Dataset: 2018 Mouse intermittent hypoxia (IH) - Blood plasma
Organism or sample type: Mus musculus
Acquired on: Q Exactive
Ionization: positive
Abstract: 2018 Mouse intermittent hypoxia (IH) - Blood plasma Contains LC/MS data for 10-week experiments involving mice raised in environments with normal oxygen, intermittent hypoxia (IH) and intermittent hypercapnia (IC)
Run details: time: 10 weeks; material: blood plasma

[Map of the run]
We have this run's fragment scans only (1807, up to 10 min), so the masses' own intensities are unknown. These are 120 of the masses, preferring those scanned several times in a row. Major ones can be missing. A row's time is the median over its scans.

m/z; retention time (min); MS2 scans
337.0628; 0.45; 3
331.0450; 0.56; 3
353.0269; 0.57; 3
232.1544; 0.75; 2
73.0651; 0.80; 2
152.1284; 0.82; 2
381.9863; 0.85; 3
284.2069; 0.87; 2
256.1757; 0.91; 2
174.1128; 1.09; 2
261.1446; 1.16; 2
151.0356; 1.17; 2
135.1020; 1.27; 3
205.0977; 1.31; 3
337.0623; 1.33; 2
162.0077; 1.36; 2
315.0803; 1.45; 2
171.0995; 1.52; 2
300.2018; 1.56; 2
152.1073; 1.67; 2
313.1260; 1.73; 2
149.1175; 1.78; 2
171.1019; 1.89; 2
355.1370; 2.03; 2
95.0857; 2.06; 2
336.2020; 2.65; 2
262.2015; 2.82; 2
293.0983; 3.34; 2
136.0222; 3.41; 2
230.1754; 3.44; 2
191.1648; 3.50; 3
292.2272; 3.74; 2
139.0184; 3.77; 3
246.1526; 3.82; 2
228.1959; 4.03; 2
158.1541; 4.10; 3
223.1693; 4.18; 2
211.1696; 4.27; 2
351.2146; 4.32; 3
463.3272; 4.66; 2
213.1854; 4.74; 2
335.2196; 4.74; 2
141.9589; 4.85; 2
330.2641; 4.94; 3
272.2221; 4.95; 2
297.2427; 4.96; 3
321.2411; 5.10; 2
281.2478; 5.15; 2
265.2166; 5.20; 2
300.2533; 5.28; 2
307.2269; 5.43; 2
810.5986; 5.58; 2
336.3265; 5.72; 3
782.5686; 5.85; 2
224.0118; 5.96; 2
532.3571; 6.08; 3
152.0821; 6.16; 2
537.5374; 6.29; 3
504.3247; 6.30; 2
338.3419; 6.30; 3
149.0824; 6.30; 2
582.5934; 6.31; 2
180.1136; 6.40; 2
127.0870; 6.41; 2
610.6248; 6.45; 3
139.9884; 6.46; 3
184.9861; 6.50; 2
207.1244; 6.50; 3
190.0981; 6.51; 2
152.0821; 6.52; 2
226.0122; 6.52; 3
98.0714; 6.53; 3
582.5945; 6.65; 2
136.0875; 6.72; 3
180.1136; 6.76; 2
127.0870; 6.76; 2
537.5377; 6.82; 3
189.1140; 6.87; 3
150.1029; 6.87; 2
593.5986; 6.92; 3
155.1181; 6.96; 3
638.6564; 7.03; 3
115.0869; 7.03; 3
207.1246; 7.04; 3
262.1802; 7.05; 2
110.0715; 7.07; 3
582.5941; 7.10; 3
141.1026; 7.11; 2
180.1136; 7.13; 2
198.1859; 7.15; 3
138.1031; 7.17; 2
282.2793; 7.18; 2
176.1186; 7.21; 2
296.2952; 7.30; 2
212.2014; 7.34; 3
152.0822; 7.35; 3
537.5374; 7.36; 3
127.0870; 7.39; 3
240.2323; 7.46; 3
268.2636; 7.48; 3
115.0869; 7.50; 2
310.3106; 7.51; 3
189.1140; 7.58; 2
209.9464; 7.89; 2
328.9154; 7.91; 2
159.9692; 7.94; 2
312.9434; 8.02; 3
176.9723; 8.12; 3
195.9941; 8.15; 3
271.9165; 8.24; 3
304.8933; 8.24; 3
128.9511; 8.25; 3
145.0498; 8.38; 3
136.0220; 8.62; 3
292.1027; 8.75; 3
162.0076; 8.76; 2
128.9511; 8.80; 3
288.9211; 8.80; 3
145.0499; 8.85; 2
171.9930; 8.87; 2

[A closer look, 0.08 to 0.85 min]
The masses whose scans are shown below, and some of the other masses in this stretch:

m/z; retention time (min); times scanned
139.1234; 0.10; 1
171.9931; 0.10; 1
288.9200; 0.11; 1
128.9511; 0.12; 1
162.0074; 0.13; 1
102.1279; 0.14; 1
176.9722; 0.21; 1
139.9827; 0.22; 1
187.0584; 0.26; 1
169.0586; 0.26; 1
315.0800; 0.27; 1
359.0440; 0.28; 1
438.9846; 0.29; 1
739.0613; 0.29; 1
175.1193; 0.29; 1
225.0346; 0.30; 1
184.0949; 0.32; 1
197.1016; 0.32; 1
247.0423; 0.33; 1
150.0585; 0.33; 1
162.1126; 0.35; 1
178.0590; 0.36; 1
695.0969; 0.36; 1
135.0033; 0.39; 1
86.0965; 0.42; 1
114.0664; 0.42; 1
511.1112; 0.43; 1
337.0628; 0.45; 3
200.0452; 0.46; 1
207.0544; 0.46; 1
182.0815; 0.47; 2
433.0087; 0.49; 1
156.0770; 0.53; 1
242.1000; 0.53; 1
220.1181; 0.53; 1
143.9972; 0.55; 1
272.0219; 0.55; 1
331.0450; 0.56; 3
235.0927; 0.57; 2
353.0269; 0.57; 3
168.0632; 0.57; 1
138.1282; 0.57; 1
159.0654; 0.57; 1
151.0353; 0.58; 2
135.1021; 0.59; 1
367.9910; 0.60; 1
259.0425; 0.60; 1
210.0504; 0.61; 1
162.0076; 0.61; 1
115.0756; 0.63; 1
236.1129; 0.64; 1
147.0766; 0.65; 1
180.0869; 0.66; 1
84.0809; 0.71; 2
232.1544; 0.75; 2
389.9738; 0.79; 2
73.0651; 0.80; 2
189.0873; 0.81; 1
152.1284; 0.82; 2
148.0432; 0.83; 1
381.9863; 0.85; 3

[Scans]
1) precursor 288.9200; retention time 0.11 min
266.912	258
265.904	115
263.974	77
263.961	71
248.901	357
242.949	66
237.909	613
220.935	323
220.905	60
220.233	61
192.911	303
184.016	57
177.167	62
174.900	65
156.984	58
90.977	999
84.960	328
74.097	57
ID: Reads as inorganic or metal-containing ion.

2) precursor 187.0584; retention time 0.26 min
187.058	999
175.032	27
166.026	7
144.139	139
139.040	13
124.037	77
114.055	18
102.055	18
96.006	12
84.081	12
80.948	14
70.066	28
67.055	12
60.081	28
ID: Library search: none. Formula: undetermined. Low-mass fragments fit 114.055 C5H8NO2+.

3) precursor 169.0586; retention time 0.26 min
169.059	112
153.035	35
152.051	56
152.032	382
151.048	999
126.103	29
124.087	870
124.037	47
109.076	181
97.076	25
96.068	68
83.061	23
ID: C5H10N2O3, seen as [M+Na]+; assigned to Glutamine, NC(=O)CCC(N)C(=O)O.
Peaks:
- 124.037 C4H7NNaO2+
- 151.048 C5H8N2NaO2+
- 152.032 C5H7NNaO3+
- 169.059 C5H10N2NaO3+ (precursor)
Possible structures for C5H10N2O3 [M+Na]+ (probability):
- Glutamine, NC(=O)CCC(N)C(=O)O, p=94%
- none of these, p=6%

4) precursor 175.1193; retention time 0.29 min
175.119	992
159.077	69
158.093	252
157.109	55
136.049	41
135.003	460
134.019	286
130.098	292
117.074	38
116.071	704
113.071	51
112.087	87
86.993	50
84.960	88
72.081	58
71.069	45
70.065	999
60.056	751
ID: C6H14N4O2, [M+H]+: Arginine or an isomer (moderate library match). N=C(N)NCCCC(N)C(=O)O.
Peaks:
- 70.065 C4H8N+
- 72.081 C4H10N+
- 112.087 C5H10N3+
- 113.071 C5H9N2O+
- 116.071 C5H10NO2+
- 130.098 C5H12N3O+
- 157.109 C6H13N4O+
- 158.093 C6H12N3O2+
- 175.119 C6H15N4O2+ (precursor)

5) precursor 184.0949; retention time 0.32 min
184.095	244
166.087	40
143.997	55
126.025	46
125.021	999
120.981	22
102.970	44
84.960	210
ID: The ion is C7H15NNaO3+. Class: Organonitrogen compounds. Another ion of the same compound would help confirm this.
Peaks:
- 125.021 C4H6NaO3+
- 184.095 C7H15NNaO3+ (precursor)

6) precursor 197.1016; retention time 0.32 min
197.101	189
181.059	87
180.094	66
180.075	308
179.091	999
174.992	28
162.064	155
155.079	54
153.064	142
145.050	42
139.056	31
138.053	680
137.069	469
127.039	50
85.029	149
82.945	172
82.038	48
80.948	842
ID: Appears at about the same time as scan 4, and the two masses fit one molecule, C6H14N4O2, as [M+H]+ there and [M+Na]+ here. So this ion is probably C6H14N4NaO2+.
Peaks:
- 85.029 C4H5O2+
- 137.069 C5H10N2NaO+
- 138.053 C5H9NNaO2+
- 153.064 C5H10N2NaO2+
- 155.079 C5H12N2NaO2+
- 179.091 C6H12N4NaO+
- 180.075 C6H11N3NaO2+
- 197.101 C6H14N4NaO2+ (precursor)
Possible structures for C6H14N4O2 [M+Na]+ (probability):
- Arginine, NC(N)=NCCCC(N)C(=O)O, p=28%
- none of these, p=72%

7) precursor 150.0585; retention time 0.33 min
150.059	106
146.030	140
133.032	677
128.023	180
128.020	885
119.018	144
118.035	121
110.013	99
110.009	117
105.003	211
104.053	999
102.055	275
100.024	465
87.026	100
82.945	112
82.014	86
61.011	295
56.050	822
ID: C5H11NO2S, seen as [M+H]+; assigned to Methionine, CSCCC(N)C(=O)O. Class: Carboxylic acids and derivatives.
Peaks:
- 56.050 C3H6N+
- 61.011 C2H5S+
- 87.026 C4H7S+
- 102.055 C4H8NO2+
- 104.053 C4H10NS+
- 133.032 C5H9O2S+
- 150.059 C5H12NO2S+ (precursor)
Possible structures for C5H11NO2S [M+H]+ (probability):
- Methionine, CSCCC(N)C(=O)O, p=91%
- none of these, p=9%

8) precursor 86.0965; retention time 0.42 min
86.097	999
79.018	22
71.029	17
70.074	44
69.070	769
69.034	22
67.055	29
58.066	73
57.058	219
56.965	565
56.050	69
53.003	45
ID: The ion is C5H12N+.
Peaks:
- 56.050 C3H6N+
- 58.066 C3H8N+
- 69.070 C5H9+
- 86.097 C5H12N+ (precursor)
Possible structures (probability):
- 1-amino-2-methylbutan-2-ol, CCC(C)(O)CN as [M+H-H2O]+, p=5%
- 2-methylbutan-1-imine, CCC(C)C=N as [M+H]+, p=5%
- none of these, p=90%

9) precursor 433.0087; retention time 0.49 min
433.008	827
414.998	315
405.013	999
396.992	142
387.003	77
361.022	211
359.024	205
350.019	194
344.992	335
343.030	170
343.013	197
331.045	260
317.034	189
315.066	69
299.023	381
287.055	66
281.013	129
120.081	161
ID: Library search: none. Formula: undetermined. Precursor loses H2O to 414.998, CO to 405.013. Low-mass fragments fit 120.081 C8H10N+.

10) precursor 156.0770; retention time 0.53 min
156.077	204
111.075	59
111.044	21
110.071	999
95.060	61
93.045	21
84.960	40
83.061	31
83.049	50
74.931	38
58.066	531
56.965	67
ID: Likely histidine, NC(Cc1c[nH]cn1)C(=O)O (C6H9N3O2, [M+H]+). Class: Carboxylic acids and derivatives.
Peaks:
- 58.066 C3H8N+
- 83.049 C5H7O+
- 95.060 C5H7N2+
- 110.071 C5H8N3+ histidine immonium
- 156.077 C6H10N3O2+ (precursor)
Possible structures for C6H9N3O2 [M+H]+ (probability):
- histidine, NC(Cc1c[nH]cn1)C(=O)O, p=87%
- none of these, p=13%

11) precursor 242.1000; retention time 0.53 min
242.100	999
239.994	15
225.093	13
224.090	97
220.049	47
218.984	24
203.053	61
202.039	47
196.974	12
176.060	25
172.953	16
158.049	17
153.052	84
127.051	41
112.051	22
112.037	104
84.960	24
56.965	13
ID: Likely pantothenic acid, CC(C)(CO)C(O)C(=O)NCCC(=O)O (C9H17NO5, [M+Na]+).

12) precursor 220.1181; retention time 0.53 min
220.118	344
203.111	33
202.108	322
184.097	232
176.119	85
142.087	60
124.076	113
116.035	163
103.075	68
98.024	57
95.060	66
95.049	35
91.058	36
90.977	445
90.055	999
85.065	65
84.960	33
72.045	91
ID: Appears at about the same time as scan 11, and together they fit one molecule, C9H17NO5, as [M+Na]+ there and [M+H]+ here. Likely pantothenic acid, CC(C)(CO)C(O)C(=O)NCCC(=O)O (C9H17NO5, [M+H]+).
Peaks:
- 72.045 C3H6NO+
- 85.065 C5H9O+
- 90.055 C3H8NO2+
- 98.024 C4H4NO2+
- 103.075 C5H11O2+
- 116.035 C4H6NO3+
- 124.076 C7H10NO+
- 142.087 C7H12NO2+
- 184.097 C9H14NO3+
- 202.108 C9H16NO4+
- 220.118 C9H18NO5+ (precursor)
Possible structures for C9H17NO5 [M+H]+ (probability):
- pantothenic acid, CC(C)(CO)C(O)C(=O)NCCC(=O)O, p=84%
- none of these, p=16%

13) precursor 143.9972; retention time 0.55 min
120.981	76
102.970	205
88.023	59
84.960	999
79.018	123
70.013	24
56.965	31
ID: Likely calcium adduct ion: CaC3H6NO3+.

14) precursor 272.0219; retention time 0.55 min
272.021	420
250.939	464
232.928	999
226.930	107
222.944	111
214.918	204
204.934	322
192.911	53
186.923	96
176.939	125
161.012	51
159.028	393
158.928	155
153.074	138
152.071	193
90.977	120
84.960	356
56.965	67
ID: Reads as inorganic or metal-containing ion.

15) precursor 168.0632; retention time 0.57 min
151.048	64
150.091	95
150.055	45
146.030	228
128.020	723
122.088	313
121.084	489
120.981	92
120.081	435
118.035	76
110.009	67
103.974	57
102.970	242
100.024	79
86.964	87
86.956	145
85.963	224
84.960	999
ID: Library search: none. Formula: undetermined.

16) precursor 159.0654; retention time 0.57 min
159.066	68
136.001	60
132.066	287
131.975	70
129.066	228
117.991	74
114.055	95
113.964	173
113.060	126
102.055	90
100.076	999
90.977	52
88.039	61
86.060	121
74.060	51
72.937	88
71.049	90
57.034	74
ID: Tentative composition C7H11O4+. May be an in-source fragment. Some main peaks are unassigned, so the spectrum may be mixed.

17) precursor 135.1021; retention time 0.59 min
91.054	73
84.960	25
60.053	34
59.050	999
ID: Ion C6H15O3+, likely [M+H]+ of C6H14O3; structure open.
Peaks:
- 59.050 C3H7O+
Possible structures for C6H14O3 [M+H]+ (probability):
- Diglyme, COCCOCCOC, p=44%
- poly(propylene glycol) macromolecule, CC(O)COC(C)CO, p=4%
- none of these, p=52%

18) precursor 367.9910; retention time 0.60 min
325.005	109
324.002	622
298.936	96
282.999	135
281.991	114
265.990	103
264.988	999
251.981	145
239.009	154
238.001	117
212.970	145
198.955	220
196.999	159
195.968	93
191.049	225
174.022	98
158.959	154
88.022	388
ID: Likely iron adduct ion: FeC9H14NO11+. This scan alone may not settle the call.

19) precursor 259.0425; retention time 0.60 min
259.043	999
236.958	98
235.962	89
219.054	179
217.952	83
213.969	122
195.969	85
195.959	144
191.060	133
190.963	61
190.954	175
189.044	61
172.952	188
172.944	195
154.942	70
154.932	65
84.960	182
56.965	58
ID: Reads as inorganic or metal-containing ion.

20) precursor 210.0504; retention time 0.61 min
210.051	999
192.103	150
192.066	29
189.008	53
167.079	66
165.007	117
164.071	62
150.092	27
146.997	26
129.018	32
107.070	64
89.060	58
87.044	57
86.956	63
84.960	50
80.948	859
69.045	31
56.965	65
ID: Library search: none. Formula: undetermined. Low-mass fragments fit 89.060 C4H9O2+, 87.044 C4H7O2+.

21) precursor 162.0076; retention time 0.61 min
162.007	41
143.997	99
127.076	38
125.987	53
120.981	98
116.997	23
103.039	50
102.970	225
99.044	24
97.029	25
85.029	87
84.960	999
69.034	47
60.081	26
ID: Reads as inorganic or metal-containing ion.

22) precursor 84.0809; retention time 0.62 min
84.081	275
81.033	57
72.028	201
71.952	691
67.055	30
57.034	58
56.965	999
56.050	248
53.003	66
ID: The ion is C5H10N+. May be an in-source fragment. Some main peaks are unassigned, so the spectrum may be mixed.

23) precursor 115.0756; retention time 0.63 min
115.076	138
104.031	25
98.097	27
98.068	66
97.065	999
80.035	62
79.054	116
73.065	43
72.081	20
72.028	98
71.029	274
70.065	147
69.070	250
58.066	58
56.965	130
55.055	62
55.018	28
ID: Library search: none. Formula: undetermined. Precursor loses H2O to 97.065, 2 H2O to 79.054, CH2O2 to 69.070. Low-mass fragments fit 97.065 C6H9O+, 70.065 C4H8N+, 69.070 C5H9+, 58.066 C3H8N+, 55.055 C4H7+.

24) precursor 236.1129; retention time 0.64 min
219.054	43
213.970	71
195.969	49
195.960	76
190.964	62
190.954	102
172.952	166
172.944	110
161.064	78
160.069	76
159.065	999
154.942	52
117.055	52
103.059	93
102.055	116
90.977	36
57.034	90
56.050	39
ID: Likely triacetin, CC(=O)OCC(COC(C)=O)OC(C)=O (C9H14O6, [M+NH4]+).
Peaks:
- 57.034 C3H5O+
- 117.055 C5H9O3+
- 159.065 C7H11O4+
Possible structures for C9H14O6 [M+NH4]+ (probability):
- triacetin, CC(=O)OCC(COC(C)=O)OC(C)=O, p=89%
- none of these, p=11%

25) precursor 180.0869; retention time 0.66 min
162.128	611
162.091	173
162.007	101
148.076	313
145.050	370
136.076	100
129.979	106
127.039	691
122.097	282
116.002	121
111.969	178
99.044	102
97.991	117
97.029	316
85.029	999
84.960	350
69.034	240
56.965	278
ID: The ion is C6H14NO5+.
Peaks:
- 69.034 C4H5O+
- 85.029 C4H5O2+
- 97.029 C5H5O2+
- 99.044 C5H7O2+
- 127.039 C6H7O3+
- 145.050 C6H9O4+

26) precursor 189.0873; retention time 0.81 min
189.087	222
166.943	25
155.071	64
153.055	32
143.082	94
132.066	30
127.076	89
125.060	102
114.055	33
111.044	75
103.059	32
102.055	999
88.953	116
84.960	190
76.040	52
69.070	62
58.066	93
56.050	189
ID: The ion is C7H13N2O4+.
Peaks:
- 56.050 C3H6N+
- 58.066 C3H8N+
- 69.070 C5H9+
- 76.040 C2H6NO2+
- 102.055 C4H8NO2+
- 111.044 C6H7O2+
- 143.082 C6H11N2O2+
- 189.087 C7H13N2O4+ (precursor)

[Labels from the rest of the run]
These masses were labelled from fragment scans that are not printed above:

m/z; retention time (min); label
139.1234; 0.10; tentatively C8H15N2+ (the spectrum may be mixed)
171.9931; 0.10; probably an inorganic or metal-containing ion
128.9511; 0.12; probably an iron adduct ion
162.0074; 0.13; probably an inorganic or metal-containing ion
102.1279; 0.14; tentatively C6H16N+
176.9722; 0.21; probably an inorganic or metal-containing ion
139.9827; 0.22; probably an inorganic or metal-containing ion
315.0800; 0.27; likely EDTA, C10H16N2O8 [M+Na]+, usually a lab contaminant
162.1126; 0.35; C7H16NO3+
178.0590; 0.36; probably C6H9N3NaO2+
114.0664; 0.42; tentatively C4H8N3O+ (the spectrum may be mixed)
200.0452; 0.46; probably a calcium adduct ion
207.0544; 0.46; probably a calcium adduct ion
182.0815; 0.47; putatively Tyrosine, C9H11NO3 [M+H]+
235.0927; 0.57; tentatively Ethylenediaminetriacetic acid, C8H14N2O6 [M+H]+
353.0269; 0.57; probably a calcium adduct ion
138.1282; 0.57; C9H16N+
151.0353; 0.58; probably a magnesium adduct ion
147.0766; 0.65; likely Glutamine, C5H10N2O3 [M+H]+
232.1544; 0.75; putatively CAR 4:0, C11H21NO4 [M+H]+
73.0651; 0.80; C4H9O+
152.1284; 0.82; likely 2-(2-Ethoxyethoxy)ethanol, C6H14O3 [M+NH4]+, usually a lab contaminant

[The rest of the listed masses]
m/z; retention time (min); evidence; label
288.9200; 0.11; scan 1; probably an inorganic or metal-containing ion
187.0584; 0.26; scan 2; not assigned
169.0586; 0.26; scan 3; Glutamine, C5H10N2O3 [M+Na]+
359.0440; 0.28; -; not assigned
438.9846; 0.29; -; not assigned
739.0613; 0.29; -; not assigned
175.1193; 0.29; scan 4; tentatively Arginine or an isomer, C6H14N4O2 [M+H]+
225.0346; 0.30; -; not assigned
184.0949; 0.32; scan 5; probably C7H15NNaO3+
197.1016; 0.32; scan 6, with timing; probably [M+Na]+ of the molecule that gives 175.1193 (tentatively Arginine or an isomer)
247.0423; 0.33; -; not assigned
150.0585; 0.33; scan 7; Methionine, C5H11NO2S [M+H]+
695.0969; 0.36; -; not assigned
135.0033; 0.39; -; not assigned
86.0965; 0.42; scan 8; C5H12N+
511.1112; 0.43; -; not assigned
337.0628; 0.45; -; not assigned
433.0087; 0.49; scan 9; not assigned
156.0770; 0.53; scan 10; likely histidine, C6H9N3O2 [M+H]+
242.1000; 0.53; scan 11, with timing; probably [M+Na]+ of the molecule that gives 220.1181 (likely pantothenic acid)
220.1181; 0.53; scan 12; likely pantothenic acid, C9H17NO5 [M+H]+
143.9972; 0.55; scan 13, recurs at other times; probably a calcium adduct ion (perhaps background, or a peak's tail)
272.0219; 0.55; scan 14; probably an inorganic or metal-containing ion
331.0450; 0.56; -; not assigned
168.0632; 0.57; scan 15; not assigned
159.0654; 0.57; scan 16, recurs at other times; tentatively C7H11O4+ (the spectrum may be mixed) (perhaps background, or a peak's tail)
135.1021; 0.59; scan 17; probably C6H14O3 [M+H]+
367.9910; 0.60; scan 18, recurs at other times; probably an iron adduct ion (perhaps background, or a peak's tail)
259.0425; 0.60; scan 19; probably an inorganic or metal-containing ion
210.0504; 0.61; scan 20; not assigned
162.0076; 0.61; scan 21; probably an inorganic or metal-containing ion
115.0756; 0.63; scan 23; not assigned
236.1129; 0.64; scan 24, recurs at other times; likely triacetin, C9H14O6 [M+NH4]+ (perhaps background, or a peak's tail)
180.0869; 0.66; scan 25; C6H14NO5+
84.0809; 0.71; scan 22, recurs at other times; probably C5H10N+ (the spectrum may be mixed) (perhaps background, or a peak's tail)
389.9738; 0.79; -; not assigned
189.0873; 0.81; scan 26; C7H13N2O4+
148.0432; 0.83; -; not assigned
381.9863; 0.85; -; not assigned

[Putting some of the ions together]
- At 0.29 min, 2 masses probably come from one molecule, tentatively Arginine or an isomer (C6H14N4O2): 175.1193 [M+H]+ and 197.1016 [M+Na]+.
- At 0.53 min, 2 masses probably come from one molecule, likely pantothenic acid (C9H17NO5): 220.1181 [M+H]+ and 242.1000 [M+Na]+.